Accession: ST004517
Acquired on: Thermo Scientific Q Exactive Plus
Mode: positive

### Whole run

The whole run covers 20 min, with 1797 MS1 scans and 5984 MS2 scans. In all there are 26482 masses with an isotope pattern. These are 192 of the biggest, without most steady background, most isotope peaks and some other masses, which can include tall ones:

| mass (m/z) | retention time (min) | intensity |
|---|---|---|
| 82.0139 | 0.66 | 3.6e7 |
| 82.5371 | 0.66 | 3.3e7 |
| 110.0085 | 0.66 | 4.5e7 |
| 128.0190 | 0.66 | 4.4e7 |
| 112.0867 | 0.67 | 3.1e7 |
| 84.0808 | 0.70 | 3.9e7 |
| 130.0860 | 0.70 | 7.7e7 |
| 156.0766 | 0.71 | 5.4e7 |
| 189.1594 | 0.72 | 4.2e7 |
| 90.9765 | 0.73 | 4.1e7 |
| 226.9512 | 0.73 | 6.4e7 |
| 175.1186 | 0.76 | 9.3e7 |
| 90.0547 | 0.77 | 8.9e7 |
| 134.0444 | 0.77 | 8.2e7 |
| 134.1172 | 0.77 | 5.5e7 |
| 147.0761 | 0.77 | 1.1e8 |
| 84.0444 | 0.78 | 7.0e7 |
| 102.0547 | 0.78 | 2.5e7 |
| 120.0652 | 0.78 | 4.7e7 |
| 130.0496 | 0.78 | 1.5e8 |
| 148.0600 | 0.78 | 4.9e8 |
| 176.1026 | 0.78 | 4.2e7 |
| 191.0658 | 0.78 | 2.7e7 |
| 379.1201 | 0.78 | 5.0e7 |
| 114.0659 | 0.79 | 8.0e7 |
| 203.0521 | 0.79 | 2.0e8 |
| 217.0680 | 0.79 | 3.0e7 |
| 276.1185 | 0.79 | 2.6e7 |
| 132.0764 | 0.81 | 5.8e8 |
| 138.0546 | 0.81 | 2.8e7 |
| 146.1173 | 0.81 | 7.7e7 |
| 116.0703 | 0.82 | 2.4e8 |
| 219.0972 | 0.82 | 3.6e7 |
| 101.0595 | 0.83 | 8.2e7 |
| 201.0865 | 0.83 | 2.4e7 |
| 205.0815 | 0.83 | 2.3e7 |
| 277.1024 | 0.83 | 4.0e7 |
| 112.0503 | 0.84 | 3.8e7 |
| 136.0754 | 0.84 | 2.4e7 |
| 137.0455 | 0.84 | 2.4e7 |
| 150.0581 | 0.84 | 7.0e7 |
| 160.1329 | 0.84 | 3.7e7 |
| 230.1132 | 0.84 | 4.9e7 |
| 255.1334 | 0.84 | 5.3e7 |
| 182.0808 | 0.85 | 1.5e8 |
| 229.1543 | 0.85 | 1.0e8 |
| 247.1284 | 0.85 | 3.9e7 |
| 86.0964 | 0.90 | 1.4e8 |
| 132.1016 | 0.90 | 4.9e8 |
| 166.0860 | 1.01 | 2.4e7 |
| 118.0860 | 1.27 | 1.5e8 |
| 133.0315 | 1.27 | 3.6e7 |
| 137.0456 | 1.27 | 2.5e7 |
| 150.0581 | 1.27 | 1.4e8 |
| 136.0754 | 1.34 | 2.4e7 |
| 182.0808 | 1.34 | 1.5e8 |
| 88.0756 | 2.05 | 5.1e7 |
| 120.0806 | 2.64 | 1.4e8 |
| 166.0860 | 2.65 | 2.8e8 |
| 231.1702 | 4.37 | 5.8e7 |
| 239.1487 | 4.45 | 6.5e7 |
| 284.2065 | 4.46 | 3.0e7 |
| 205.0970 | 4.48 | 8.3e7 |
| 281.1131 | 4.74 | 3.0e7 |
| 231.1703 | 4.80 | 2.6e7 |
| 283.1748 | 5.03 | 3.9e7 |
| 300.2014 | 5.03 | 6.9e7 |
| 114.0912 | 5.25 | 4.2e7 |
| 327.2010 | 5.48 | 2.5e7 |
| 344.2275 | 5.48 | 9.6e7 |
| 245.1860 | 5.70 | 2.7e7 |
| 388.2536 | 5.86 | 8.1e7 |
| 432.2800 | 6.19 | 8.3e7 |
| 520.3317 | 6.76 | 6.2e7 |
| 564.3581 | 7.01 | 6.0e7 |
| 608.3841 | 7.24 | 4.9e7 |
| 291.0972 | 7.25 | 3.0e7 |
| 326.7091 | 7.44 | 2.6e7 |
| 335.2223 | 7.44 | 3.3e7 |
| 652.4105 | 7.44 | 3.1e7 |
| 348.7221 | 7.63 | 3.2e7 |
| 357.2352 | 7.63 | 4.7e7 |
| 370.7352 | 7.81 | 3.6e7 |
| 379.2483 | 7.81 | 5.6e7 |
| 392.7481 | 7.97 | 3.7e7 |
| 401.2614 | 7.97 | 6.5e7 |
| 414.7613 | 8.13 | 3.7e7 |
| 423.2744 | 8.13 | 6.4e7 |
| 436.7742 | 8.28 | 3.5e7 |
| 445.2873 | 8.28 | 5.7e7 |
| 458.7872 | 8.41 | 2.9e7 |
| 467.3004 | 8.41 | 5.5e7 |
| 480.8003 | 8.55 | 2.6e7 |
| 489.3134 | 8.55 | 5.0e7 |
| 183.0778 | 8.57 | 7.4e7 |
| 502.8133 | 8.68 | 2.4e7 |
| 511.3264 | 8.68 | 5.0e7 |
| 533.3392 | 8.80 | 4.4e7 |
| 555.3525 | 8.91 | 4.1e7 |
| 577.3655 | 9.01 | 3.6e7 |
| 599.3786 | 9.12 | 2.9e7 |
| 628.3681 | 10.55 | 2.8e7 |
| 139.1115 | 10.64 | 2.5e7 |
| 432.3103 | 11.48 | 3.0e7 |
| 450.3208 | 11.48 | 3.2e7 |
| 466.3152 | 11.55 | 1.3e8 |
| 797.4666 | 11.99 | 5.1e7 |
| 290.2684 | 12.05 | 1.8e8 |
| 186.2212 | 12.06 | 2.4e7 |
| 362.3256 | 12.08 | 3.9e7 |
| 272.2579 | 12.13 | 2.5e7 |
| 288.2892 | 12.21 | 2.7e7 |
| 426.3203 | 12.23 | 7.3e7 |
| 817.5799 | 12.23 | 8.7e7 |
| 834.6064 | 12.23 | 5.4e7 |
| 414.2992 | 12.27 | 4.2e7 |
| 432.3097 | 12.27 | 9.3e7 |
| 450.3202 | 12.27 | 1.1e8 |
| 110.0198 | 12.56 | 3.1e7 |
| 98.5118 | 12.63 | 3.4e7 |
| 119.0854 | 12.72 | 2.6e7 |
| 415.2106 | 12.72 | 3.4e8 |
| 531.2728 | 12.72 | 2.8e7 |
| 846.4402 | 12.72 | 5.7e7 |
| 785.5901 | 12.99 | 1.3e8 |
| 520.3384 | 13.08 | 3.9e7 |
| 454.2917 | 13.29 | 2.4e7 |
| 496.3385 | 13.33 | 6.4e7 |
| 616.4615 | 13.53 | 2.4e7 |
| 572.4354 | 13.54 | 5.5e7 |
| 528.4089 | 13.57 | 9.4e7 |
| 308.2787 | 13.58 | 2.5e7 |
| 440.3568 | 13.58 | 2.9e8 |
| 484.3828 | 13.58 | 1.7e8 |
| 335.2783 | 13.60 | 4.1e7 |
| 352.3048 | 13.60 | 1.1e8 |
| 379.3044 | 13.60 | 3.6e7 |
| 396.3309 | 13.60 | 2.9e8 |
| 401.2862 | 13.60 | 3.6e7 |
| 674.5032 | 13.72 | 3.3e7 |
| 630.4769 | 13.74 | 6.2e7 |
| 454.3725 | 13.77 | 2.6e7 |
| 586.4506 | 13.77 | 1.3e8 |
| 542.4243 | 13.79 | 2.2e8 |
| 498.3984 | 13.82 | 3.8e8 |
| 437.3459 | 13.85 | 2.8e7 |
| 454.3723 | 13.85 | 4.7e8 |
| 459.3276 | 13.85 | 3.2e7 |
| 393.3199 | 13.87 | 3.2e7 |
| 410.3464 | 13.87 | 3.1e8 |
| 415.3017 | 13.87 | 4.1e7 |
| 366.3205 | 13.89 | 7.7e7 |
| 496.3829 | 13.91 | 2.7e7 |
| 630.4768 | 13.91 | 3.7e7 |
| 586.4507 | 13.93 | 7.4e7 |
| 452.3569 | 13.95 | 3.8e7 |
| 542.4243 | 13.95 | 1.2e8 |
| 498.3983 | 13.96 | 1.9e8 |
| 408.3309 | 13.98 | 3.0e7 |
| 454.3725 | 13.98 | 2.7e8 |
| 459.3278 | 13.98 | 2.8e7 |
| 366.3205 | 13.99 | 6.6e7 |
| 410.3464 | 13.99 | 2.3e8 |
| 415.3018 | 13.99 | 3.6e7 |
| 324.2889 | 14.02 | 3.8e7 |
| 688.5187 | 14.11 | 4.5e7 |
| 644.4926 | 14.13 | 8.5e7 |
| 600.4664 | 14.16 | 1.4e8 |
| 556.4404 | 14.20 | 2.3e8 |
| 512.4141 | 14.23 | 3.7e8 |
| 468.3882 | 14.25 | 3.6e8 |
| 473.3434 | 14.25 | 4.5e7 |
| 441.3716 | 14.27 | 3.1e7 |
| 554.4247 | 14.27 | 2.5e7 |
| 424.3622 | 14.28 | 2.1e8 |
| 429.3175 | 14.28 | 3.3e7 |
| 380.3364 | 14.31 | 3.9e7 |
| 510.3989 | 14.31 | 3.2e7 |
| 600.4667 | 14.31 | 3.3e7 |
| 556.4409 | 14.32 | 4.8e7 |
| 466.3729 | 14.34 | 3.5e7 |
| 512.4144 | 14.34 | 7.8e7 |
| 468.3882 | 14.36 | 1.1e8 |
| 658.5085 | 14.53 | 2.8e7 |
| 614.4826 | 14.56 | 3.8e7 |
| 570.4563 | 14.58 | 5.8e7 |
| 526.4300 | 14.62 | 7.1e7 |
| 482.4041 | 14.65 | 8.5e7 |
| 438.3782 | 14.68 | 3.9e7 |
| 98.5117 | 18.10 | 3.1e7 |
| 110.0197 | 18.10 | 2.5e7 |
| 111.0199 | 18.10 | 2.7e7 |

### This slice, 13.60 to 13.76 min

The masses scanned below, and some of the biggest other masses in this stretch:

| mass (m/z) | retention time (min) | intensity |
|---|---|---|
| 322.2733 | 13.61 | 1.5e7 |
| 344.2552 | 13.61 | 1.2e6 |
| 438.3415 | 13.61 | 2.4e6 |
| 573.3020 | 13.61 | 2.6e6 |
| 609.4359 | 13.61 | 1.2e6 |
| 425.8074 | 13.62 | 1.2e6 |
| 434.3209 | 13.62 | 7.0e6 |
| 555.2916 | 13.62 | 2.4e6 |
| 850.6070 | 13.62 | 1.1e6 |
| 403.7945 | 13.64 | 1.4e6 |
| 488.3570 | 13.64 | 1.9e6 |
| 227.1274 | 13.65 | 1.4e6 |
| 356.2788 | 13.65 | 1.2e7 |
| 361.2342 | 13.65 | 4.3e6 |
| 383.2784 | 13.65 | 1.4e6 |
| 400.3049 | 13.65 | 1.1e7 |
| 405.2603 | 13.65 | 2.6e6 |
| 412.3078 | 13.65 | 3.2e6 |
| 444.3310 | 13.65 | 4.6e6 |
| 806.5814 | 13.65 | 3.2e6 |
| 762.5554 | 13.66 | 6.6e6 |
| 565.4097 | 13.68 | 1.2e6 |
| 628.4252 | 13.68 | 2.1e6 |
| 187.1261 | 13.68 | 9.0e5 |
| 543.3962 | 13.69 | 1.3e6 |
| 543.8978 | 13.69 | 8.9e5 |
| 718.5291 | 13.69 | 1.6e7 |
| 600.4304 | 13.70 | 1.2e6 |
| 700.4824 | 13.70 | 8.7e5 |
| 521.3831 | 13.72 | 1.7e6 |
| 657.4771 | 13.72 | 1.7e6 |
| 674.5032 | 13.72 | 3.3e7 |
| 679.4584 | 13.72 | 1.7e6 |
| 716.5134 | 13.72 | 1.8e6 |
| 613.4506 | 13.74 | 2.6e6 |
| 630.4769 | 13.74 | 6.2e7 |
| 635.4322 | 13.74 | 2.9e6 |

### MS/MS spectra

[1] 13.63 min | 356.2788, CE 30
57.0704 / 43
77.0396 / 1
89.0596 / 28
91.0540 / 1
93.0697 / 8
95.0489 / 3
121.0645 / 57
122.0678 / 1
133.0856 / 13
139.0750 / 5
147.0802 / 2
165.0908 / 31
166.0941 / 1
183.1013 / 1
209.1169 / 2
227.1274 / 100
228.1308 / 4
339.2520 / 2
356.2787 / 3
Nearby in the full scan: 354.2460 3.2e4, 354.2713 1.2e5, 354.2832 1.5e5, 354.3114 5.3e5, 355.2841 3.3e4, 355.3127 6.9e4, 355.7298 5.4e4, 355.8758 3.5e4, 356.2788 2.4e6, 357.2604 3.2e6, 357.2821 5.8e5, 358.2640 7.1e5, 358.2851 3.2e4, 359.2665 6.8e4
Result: Ion formula C20H38NO4+; adduct and structure open. (p = 1.00). Class: Benzene and substituted derivatives.
Peak formulas, by exact mass: 356.2787 C20H38NO4+ (precursor) | 227.1274 C12H19O4+ | 165.0908 C10H13O2+ | 139.0750 C8H11O2+ | 121.0645 C8H9O+ | 93.0697 C7H9+ | 57.0704 C4H9+

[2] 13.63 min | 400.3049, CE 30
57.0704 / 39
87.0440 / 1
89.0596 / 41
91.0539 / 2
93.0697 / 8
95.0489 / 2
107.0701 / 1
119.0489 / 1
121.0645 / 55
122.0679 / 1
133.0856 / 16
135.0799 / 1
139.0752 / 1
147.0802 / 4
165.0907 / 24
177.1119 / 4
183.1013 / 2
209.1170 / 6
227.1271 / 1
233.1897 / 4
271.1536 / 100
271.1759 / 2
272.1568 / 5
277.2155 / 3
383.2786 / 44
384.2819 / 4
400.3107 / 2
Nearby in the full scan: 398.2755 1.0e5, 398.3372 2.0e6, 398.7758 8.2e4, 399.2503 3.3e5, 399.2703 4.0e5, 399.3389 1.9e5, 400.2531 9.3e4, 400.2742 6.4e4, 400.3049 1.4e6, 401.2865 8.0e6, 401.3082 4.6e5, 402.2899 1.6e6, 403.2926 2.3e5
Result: Likely Triton X-45(n=4), CC(C)(C)CC(C)(C)c1ccc(OCCOCCOCCOCCO)cc1 (C22H38O5, [M+NH4]+). (p = 0.80). Class: Benzene and substituted derivatives.
Peak formulas, by exact mass: 383.2786 C22H39O5+ (NH3 lost) | 271.1536 C14H23O5+ from *c1ccc(OCCOCCOCCOCCO)cc1 | 209.1170 C12H17O3+ | 165.0907 C10H13O2+ | 147.0802 C10H11O+ | 121.0645 C8H9O+ | 93.0697 C7H9+ | 57.0704 C4H9+ from *C(C)(C)C
Possible structures for C22H38O5 [M+NH4]+ (probability): Triton X-45(n=4), CC(C)(C)CC(C)(C)c1ccc(OCCOCCOCCOCCO)cc1 0.80 | not listed 0.20

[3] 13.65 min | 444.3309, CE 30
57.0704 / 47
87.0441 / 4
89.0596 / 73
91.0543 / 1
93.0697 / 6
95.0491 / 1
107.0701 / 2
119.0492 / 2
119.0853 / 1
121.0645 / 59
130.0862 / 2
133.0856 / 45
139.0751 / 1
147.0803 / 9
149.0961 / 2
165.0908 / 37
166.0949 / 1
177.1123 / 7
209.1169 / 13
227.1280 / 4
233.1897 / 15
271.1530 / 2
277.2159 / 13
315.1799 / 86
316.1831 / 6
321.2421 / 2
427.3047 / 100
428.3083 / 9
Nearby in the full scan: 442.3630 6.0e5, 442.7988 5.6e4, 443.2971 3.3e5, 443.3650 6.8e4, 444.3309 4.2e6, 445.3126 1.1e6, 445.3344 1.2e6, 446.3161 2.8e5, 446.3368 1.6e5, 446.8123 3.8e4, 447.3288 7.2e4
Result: Likely CC(C)(C)CC(C)(C)c1ccc(OCCOCCOCCOCCOCCO)cc1 (C24H42O6, [M+NH4]+). (p = 0.77). Class: Benzene and substituted derivatives.
Peak formulas, by exact mass: 427.3047 C24H43O6+ (NH3 lost) | 315.1799 C16H27O6+ from *c1ccc(OCCOCCOCCOCCOCCO)cc1 | 233.1897 C16H25O+ from *CCOc1ccc(C(C)(C)CC(C)(C)C)cc1 | 209.1169 C12H17O3+ | 165.0908 C10H13O2+ | 147.0803 C10H11O+ | 121.0645 C8H9O+ | 93.0697 C7H9+ | 57.0704 C4H9+ from *C(C)(C)C
Possible structures for C24H42O6 [M+NH4]+ (probability): CC(C)(C)CC(C)(C)c1ccc(OCCOCCOCCOCCOCCO)cc1 0.77 | not listed 0.23

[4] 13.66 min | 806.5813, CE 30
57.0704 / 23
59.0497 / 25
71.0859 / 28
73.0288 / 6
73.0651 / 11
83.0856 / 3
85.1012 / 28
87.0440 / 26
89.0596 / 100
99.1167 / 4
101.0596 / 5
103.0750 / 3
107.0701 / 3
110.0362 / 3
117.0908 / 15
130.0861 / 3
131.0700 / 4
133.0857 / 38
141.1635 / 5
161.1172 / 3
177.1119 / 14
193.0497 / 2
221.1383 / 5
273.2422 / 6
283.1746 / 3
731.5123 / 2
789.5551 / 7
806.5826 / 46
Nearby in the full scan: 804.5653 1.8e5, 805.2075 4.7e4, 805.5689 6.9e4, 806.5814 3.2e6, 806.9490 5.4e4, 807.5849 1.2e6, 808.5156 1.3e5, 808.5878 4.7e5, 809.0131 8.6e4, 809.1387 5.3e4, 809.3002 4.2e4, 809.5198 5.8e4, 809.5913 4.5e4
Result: Tentatively CCCCCCCCCCCOCCOCCOCCOCCOCCOCCOCCOCCOCCOCCOCCOCCOCCOCCO or a related isomer (C39H80O15, [M+NH4]+). (p = 0.51). Class: Organooxygen compounds.
Peak formulas, by exact mass: 806.5826 C39H84NO15+ (precursor) | 789.5551 C39H81O15+ (NH3 lost) | 273.2422 C16H33O3+ | 221.1383 C10H21O5+ | 177.1119 C8H17O4+ | 141.1635 C10H21+ | 131.0700 C6H11O3+ | 117.0908 C6H13O2+ | 101.0596 C5H9O2+ | 89.0596 C4H9O2+ | 87.0440 C4H7O2+ | 85.1012 C6H13+ | 73.0651 C4H9O+ | 73.0288 C3H5O2+ | 71.0859 C5H11+ | 59.0497 C3H7O+ | 57.0704 C4H9+
Possible structures for C39H80O15 [M+NH4]+ (probability): CCCCCCCCCCCOCCOCCOCCOCCOCCOCCOCCOCCOCCOCCOCCOCCOCCOCCO 0.38 | not listed 0.62

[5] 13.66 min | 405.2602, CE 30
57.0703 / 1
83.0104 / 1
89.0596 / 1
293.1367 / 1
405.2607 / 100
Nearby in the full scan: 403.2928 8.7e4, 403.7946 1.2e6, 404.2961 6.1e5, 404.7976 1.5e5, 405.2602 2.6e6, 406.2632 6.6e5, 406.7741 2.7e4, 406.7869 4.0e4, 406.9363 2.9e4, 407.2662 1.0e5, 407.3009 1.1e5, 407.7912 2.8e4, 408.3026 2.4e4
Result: Elutes with scan 2, and the two masses fit one molecule, C22H38O5, as [M+NH4]+ there and [M+Na]+ here. The ion is then C22H38NaO5+.
Peak formulas, by exact mass: 405.2607 C22H38NaO5+ (precursor) | 293.1367 C14H22NaO5+ | 83.0104 C2H4NaO2+ | 57.0703 C4H9+
Possible structures for C22H38O5 [M+Na]+ (probability): Triton X-45(n=4), CC(C)(C)CC(C)(C)c1ccc(OCCOCCOCCOCCO)cc1 0.42 | not listed 0.58

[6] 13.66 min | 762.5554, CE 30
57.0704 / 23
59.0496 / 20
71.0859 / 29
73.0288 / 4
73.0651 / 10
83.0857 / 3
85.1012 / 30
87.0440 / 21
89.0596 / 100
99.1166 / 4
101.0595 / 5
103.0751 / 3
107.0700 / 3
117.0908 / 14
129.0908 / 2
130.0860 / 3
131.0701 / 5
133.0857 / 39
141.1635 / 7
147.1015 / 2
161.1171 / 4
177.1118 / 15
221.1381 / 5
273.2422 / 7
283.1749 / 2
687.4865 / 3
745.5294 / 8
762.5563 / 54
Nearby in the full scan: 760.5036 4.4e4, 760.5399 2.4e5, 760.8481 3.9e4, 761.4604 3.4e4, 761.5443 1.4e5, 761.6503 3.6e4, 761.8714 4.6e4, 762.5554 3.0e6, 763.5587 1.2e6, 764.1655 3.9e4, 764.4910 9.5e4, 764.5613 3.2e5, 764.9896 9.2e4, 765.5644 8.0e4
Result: C37H80NO14+; most likely C37H76O14 as [M+NH4]+. No structure assigned. (p = 0.86). Class: Organooxygen compounds.
Peak formulas, by exact mass: 762.5563 C37H80NO14+ (precursor) | 745.5294 C37H77O14+ (NH3 lost) | 273.2422 C16H33O3+ | 221.1381 C10H21O5+ | 177.1118 C8H17O4+ | 141.1635 C10H21+ | 131.0701 C6H11O3+ | 117.0908 C6H13O2+ | 101.0595 C5H9O2+ | 99.1166 C7H15+ | 89.0596 C4H9O2+ | 87.0440 C4H7O2+ | 85.1012 C6H13+ | 73.0651 C4H9O+ | 73.0288 C3H5O2+ | 71.0859 C5H11+ | 59.0496 C3H7O+ | 57.0704 C4H9+
Possible structures for C37H76O14 [M+NH4]+ (probability): CCCCCCCCCCCOCCOCCOCCOCCOCCOCCOCCOCCOCCOCCOCCOCCOCCO 0.46 | not listed 0.54

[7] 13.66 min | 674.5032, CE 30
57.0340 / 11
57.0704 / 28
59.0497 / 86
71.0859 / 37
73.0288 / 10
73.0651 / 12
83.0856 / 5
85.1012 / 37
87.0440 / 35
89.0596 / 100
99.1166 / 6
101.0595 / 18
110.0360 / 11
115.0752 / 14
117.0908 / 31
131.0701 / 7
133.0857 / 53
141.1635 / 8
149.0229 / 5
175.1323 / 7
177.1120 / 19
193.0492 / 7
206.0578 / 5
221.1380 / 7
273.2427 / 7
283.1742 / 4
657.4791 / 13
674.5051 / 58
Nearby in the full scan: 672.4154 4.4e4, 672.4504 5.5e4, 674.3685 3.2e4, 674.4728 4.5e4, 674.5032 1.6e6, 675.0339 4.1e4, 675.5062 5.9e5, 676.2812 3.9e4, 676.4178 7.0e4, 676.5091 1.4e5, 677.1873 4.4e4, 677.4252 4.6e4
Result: Tentatively CCCCCCCCCCCOCCOCCOCCOCCOCCOCCOCCOCCOCCOCCOCCO or a related isomer (C33H68O12, [M+NH4]+). (p = 0.59). Class: Organooxygen compounds.
Peak formulas, by exact mass: 674.5051 C33H72NO12+ (precursor) | 657.4791 C33H69O12+ (NH3 lost) | 283.1742 C12H27O7+ | 273.2427 C16H33O3+ | 221.1380 C10H21O5+ | 193.0492 C10H9O4+ | 177.1120 C8H17O4+ | 175.1323 C9H19O3+ | 149.0229 C8H5O3+ | 141.1635 C10H21+ | 131.0701 C6H11O3+ | 117.0908 C6H13O2+ | 115.0752 C6H11O2+ | 110.0360 C6H6O2+• | 101.0595 C5H9O2+ | 99.1166 C7H15+ | 89.0596 C4H9O2+ | 87.0440 C4H7O2+ | 85.1012 C6H13+ | 83.0856 C6H11+ | 73.0651 C4H9O+ | 73.0288 C3H5O2+ | 71.0859 C5H11+ | 59.0497 C3H7O+ | 57.0704 C4H9+ | 57.0340 C3H5O+

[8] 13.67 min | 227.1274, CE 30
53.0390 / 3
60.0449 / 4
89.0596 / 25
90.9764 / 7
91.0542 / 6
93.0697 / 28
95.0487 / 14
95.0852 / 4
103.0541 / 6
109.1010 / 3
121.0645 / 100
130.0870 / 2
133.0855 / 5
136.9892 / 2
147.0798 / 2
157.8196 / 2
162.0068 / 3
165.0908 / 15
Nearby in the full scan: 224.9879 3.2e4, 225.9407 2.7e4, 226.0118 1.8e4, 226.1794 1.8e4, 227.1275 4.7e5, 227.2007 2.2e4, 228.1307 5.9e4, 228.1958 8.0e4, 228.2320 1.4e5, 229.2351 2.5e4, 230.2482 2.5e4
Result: C12H19O4+; most likely C12H18O4 as [M+H]+. No structure assigned. (p = 0.79).
Peak formulas, by exact mass: 165.0908 C10H13O2+ (C2H6O2 lost) | 121.0645 C8H9O+ | 103.0541 C8H7+ | 95.0852 C7H11+ | 95.0487 C6H7O+ | 93.0697 C7H9+ | 91.0542 C7H7+ | 89.0596 C4H9O2+
Possible structures for C12H18O4 [M+H]+ (probability): 2-[2-(2-phenoxyethoxy)ethoxy]ethanol, OCCOCCOCCOc1ccccc1 0.47 | not listed 0.53

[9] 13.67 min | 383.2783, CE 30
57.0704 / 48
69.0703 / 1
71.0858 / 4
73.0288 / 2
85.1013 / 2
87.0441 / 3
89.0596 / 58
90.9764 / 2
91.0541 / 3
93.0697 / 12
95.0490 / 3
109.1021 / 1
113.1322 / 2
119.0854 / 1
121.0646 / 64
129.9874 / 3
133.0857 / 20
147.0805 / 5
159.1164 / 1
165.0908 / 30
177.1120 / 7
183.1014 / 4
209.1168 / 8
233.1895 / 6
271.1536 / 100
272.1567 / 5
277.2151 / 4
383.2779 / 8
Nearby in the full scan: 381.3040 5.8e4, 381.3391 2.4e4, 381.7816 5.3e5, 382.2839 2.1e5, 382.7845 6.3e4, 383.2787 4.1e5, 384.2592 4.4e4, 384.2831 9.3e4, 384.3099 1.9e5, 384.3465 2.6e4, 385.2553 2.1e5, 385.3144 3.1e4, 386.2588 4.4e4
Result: Appears at about the same time as scan 2, and together they fit one molecule, C22H38O5, as [M+NH4]+ there and [M+H]+ here. Likely Triton X-45(n=4), CC(C)(C)CC(C)(C)c1ccc(OCCOCCOCCOCCO)cc1 (C22H38O5, [M+H]+). (p = 0.77). Class: Benzene and substituted derivatives.
Peak formulas, by exact mass: 383.2779 C22H39O5+ (precursor) | 271.1536 C14H23O5+ from *c1ccc(OCCOCCOCCOCCO)cc1 | 233.1895 C16H25O+ from *CCOc1ccc(C(C)(C)CC(C)(C)C)cc1 | 209.1168 C12H17O3+ | 183.1014 C10H15O3+ | 165.0908 C10H13O2+ | 147.0805 C10H11O+ | 121.0646 C8H9O+ | 93.0697 C7H9+ | 57.0704 C4H9+ from *C(C)(C)C
Possible structures for C22H38O5 [M+H]+ (probability): Triton X-45(n=4), CC(C)(C)CC(C)(C)c1ccc(OCCOCCOCCOCCO)cc1 0.77 | not listed 0.23

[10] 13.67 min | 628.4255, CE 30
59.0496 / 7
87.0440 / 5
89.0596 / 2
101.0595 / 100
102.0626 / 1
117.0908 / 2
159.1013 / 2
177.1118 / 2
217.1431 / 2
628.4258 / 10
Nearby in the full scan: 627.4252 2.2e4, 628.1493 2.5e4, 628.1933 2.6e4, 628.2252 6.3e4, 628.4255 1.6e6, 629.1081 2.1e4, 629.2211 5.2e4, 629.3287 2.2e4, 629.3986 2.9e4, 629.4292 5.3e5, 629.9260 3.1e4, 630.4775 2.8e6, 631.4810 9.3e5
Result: Ranked ion formulas (unconfirmed): C30H62NO12+ 0.90. Top candidate: [M+NH4]+ of C30H58O12. Assuming C30H62NO12+: fragments: 101.0595 C5H9O2+, 87.0440 C4H7O2+, 59.0496 C3H7O+.

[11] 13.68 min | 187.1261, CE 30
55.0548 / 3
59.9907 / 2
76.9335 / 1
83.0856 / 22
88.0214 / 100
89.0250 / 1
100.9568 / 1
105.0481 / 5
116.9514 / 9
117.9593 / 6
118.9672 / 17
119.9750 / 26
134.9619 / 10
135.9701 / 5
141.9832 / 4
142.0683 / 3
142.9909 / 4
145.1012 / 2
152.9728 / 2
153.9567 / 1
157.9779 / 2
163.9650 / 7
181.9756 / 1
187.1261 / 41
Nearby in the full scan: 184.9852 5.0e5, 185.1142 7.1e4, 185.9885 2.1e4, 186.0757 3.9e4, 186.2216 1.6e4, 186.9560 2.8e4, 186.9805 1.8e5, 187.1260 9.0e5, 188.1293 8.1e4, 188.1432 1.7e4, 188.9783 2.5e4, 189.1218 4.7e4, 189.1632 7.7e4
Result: Likely 3-cyclohexyl-1,1-dimethylthiourea, CN(C)C(=S)NC1CCCCC1 (C9H18N2S, [M+H]+). (p = 0.73).
Peak formulas, by exact mass: 187.1261 C9H19N2S+ (precursor) | 105.0481 C3H9N2S+ (C6H10 lost) | 88.0214 C3H6NS+ (C6H13N lost) | 83.0856 C6H11+ from *C1CCCCC1
Possible structures for C9H18N2S [M+H]+ (probability): 3-cyclohexyl-1,1-dimethylthiourea, CN(C)C(=S)NC1CCCCC1 0.73 | not listed 0.27

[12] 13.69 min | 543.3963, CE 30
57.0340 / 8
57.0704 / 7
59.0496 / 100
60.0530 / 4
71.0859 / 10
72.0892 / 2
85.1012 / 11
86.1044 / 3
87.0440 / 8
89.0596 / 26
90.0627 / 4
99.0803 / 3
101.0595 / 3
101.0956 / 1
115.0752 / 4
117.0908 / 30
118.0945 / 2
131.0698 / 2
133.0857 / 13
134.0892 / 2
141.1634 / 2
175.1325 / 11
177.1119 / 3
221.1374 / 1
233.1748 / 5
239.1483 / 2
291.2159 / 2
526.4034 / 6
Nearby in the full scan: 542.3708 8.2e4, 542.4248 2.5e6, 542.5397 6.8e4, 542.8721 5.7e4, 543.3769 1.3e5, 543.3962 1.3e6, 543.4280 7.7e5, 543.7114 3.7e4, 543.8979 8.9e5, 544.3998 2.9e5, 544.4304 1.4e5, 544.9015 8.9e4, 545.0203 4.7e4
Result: Low-mass fragments fit 117.0908 C6H13O2+, 89.0596 C4H9O2+, 87.0440 C4H7O2+, 85.1012 C6H13+, 71.0859 C5H11+, 59.0496 C3H7O+, 57.0704 C4H9+, 57.0340 C3H5O+. Often a marker: 89.0596 (polyethylene glycol unit); isomers are possible. The spectrum may be mixed.

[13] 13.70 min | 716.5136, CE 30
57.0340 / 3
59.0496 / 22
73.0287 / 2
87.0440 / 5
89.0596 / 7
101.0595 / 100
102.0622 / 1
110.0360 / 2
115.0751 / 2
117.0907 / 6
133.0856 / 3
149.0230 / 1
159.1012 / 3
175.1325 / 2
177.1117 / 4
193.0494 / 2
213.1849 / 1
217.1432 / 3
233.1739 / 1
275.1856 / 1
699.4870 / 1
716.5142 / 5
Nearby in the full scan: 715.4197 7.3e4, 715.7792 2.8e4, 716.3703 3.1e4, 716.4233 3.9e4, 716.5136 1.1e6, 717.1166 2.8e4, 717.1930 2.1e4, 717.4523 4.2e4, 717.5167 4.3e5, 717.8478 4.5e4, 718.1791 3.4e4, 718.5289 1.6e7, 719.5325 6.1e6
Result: C35H74NO13+; most likely C35H70O13 as [M+NH4]+. No structure assigned. (p = 0.70).
Peak formulas, by exact mass: 716.5142 C35H74NO13+ (precursor) | 117.0907 C6H13O2+ | 101.0595 C5H9O2+ | 89.0596 C4H9O2+ | 87.0440 C4H7O2+ | 59.0496 C3H7O+

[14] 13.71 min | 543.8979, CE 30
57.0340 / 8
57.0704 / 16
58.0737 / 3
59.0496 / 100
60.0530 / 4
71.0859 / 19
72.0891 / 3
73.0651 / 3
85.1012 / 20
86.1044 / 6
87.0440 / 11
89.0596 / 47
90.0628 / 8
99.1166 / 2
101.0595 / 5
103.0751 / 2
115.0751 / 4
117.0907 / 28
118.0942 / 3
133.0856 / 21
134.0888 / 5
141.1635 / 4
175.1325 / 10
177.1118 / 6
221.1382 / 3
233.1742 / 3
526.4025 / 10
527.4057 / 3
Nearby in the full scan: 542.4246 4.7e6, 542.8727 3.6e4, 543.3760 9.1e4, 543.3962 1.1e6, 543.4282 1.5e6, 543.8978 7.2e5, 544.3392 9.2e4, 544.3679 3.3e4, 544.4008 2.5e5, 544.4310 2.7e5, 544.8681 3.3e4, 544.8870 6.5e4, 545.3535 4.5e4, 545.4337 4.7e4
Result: Low-mass fragments fit 117.0907 C6H13O2+, 89.0596 C4H9O2+, 87.0440 C4H7O2+, 85.1012 C6H13+, 71.0859 C5H11+, 59.0496 C3H7O+, 57.0704 C4H9+, 57.0340 C3H5O+. Often a marker: 89.0596 (polyethylene glycol unit); isomers are possible. The spectrum may be mixed.

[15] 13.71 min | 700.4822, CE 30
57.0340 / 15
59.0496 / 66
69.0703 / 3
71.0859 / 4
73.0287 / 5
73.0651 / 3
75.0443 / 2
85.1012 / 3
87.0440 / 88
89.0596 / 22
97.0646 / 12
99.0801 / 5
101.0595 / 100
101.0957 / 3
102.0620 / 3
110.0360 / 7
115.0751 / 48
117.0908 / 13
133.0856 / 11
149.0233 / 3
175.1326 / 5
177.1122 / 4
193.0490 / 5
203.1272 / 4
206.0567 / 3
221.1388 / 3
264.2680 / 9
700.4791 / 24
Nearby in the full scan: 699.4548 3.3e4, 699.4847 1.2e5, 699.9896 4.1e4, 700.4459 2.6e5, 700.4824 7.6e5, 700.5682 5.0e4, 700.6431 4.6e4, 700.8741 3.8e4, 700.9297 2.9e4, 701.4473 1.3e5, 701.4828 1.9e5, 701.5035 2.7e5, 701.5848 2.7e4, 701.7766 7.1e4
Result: Low-mass fragments fit 117.0908 C6H13O2+, 115.0751 C6H11O2+, 101.0595 C5H9O2+, 97.0646 C6H9O+, 89.0596 C4H9O2+, 87.0440 C4H7O2+, 73.0287 C3H5O2+, 59.0496 C3H7O+, 57.0340 C3H5O+. Often a marker: 89.0596 (polyethylene glycol unit); isomers are possible. Ranked ion formulas (unconfirmed): C34H70NO13+ 0.38.

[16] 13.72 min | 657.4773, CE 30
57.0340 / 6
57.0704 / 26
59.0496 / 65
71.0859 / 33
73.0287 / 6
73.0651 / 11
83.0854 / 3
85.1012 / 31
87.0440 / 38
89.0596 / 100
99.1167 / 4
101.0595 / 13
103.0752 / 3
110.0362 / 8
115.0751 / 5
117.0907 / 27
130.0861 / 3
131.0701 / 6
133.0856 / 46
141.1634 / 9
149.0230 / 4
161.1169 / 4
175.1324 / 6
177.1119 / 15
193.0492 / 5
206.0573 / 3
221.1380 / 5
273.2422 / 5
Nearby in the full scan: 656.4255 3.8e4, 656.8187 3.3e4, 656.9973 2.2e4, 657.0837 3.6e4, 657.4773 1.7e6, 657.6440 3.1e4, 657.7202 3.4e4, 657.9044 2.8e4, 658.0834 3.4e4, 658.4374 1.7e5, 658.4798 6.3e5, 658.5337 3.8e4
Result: Elutes with scan 7, and together they fit one molecule, C33H68O12, as [M+NH4]+ there and [M+H]+ here. Tentatively CCCCCCCCCCCOCCOCCOCCOCCOCCOCCOCCOCCOCCOCCOCCO or a related isomer (C33H68O12, [M+H]+). (p = 0.51). Class: Organooxygen compounds.
Peak formulas, by exact mass: 273.2422 C16H33O3+ | 221.1380 C10H21O5+ | 193.0492 C10H9O4+ | 177.1119 C8H17O4+ | 175.1324 C9H19O3+ | 141.1634 C10H21+ | 131.0701 C6H11O3+ | 117.0907 C6H13O2+ | 115.0751 C6H11O2+ | 101.0595 C5H9O2+ | 99.1167 C7H15+ | 89.0596 C4H9O2+ | 87.0440 C4H7O2+ | 85.1012 C6H13+ | 73.0651 C4H9O+ | 73.0287 C3H5O2+ | 71.0859 C5H11+ | 59.0496 C3H7O+ | 57.0704 C4H9+ | 57.0340 C3H5O+

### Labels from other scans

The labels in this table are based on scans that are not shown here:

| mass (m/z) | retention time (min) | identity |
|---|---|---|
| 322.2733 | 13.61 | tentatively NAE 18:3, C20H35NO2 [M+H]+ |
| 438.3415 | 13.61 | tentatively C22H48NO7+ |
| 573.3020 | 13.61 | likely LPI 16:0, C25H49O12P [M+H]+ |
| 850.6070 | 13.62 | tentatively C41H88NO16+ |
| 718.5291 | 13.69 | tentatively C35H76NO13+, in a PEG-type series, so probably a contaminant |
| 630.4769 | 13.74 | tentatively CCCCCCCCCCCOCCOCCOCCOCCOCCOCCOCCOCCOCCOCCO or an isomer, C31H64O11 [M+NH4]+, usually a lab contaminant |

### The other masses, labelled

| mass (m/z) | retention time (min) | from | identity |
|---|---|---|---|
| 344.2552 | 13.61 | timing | probably [M+Na]+ of the molecule that gives 322.2733 (tentatively NAE 18:3) |
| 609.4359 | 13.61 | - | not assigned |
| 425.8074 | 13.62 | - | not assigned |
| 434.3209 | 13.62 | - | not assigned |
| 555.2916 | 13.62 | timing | probably [M+H-H2O]+ of the molecule that gives 573.3020 (likely LPI 16:0) |
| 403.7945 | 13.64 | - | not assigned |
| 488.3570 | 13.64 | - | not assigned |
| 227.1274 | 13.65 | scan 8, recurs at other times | probably C12H18O4 [M+H]+ (perhaps background, or a peak's tail) |
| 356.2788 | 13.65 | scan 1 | C20H38NO4+ |
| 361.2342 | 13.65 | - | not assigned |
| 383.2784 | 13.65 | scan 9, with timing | probably [M+H]+ of the molecule that gives 400.3049 (likely Triton X-45(n=4)), usually a lab contaminant |
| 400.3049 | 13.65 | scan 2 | likely Triton X-45(n=4), C22H38O5 [M+NH4]+, usually a lab contaminant |
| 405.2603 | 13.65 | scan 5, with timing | probably [M+Na]+ of the molecule that gives 400.3049 (likely Triton X-45(n=4)), usually a lab contaminant |
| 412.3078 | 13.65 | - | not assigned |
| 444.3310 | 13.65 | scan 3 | likely CC(C)(C)CC(C)(C)c1ccc(OCCOCCOCCOCCOCCO)cc1, C24H42O6 [M+NH4]+, usually a lab contaminant |
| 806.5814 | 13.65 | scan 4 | tentatively CCCCCCCCCCCOCCOCCOCCOCCOCCOCCOCCOCCOCCOCCOCCOCCOCCOCCO or an isomer, C39H80O15 [M+NH4]+, usually a lab contaminant |
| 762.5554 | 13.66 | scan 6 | probably C37H76O14 [M+NH4]+, in a PEG-type series, so probably a contaminant |
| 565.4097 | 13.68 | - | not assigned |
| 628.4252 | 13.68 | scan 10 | not assigned |
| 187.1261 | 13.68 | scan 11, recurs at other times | likely 3-cyclohexyl-1,1-dimethylthiourea, C9H18N2S [M+H]+ (perhaps background, or a peak's tail) |
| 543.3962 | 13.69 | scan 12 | not assigned |
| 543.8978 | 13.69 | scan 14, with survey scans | probably an isotope peak of 543.3962 |
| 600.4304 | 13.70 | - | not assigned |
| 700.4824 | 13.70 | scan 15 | not assigned |
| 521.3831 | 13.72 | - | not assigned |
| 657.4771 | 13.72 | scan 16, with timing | probably [M+H]+ of the molecule that gives 674.5032 (C33H68O12), usually a lab contaminant |
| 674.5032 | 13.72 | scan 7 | tentatively CCCCCCCCCCCOCCOCCOCCOCCOCCOCCOCCOCCOCCOCCOCCO or an isomer, C33H68O12 [M+NH4]+, usually a lab contaminant |
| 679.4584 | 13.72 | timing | probably [M+Na]+ of the molecule that gives 674.5032 (C33H68O12), usually a lab contaminant |
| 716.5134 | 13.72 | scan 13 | probably C35H70O13 [M+NH4]+ |
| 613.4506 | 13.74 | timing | probably [M+H]+ of the molecule that gives 630.4769 (tentatively CCCCCCCCCCCOCCOCCOCCOCCOCCOCCOCCOCCOCCOCCO or an isomer), usually a lab contaminant |
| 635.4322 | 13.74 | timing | probably [M+Na]+ of the molecule that gives 630.4769 (tentatively CCCCCCCCCCCOCCOCCOCCOCCOCCOCCOCCOCCOCCOCCO or an isomer), usually a lab contaminant |

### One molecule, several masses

- At 13.61 min, 2 masses probably come from one molecule, likely LPI 16:0 (C25H49O12P): 573.3020 [M+H]+ and 555.2916 [M+H-H2O]+.
- At 13.61 min, 2 masses probably come from one molecule, tentatively NAE 18:3 (C20H35NO2): 322.2733 [M+H]+ and 344.2552 [M+Na]+.
- At 13.65 min, 3 masses probably come from one molecule, likely Triton X-45(n=4) (C22H38O5), usually a lab contaminant: 400.3049 [M+NH4]+, 383.2784 [M+H]+ and 405.2603 [M+Na]+.
- At 13.72 min, 3 masses probably come from one molecule, tentatively CCCCCCCCCCCOCCOCCOCCOCCOCCOCCOCCOCCOCCOCCOCCO or an isomer (C33H68O12), usually a lab contaminant: 674.5032 [M+NH4]+, 657.4771 [M+H]+ and 679.4584 [M+Na]+.
- At 13.74 min, 3 masses probably come from one molecule, tentatively CCCCCCCCCCCOCCOCCOCCOCCOCCOCCOCCOCCOCCOCCO or an isomer (C31H64O11), usually a lab contaminant: 630.4769 [M+NH4]+, 613.4506 [M+H]+ and 635.4322 [M+Na]+.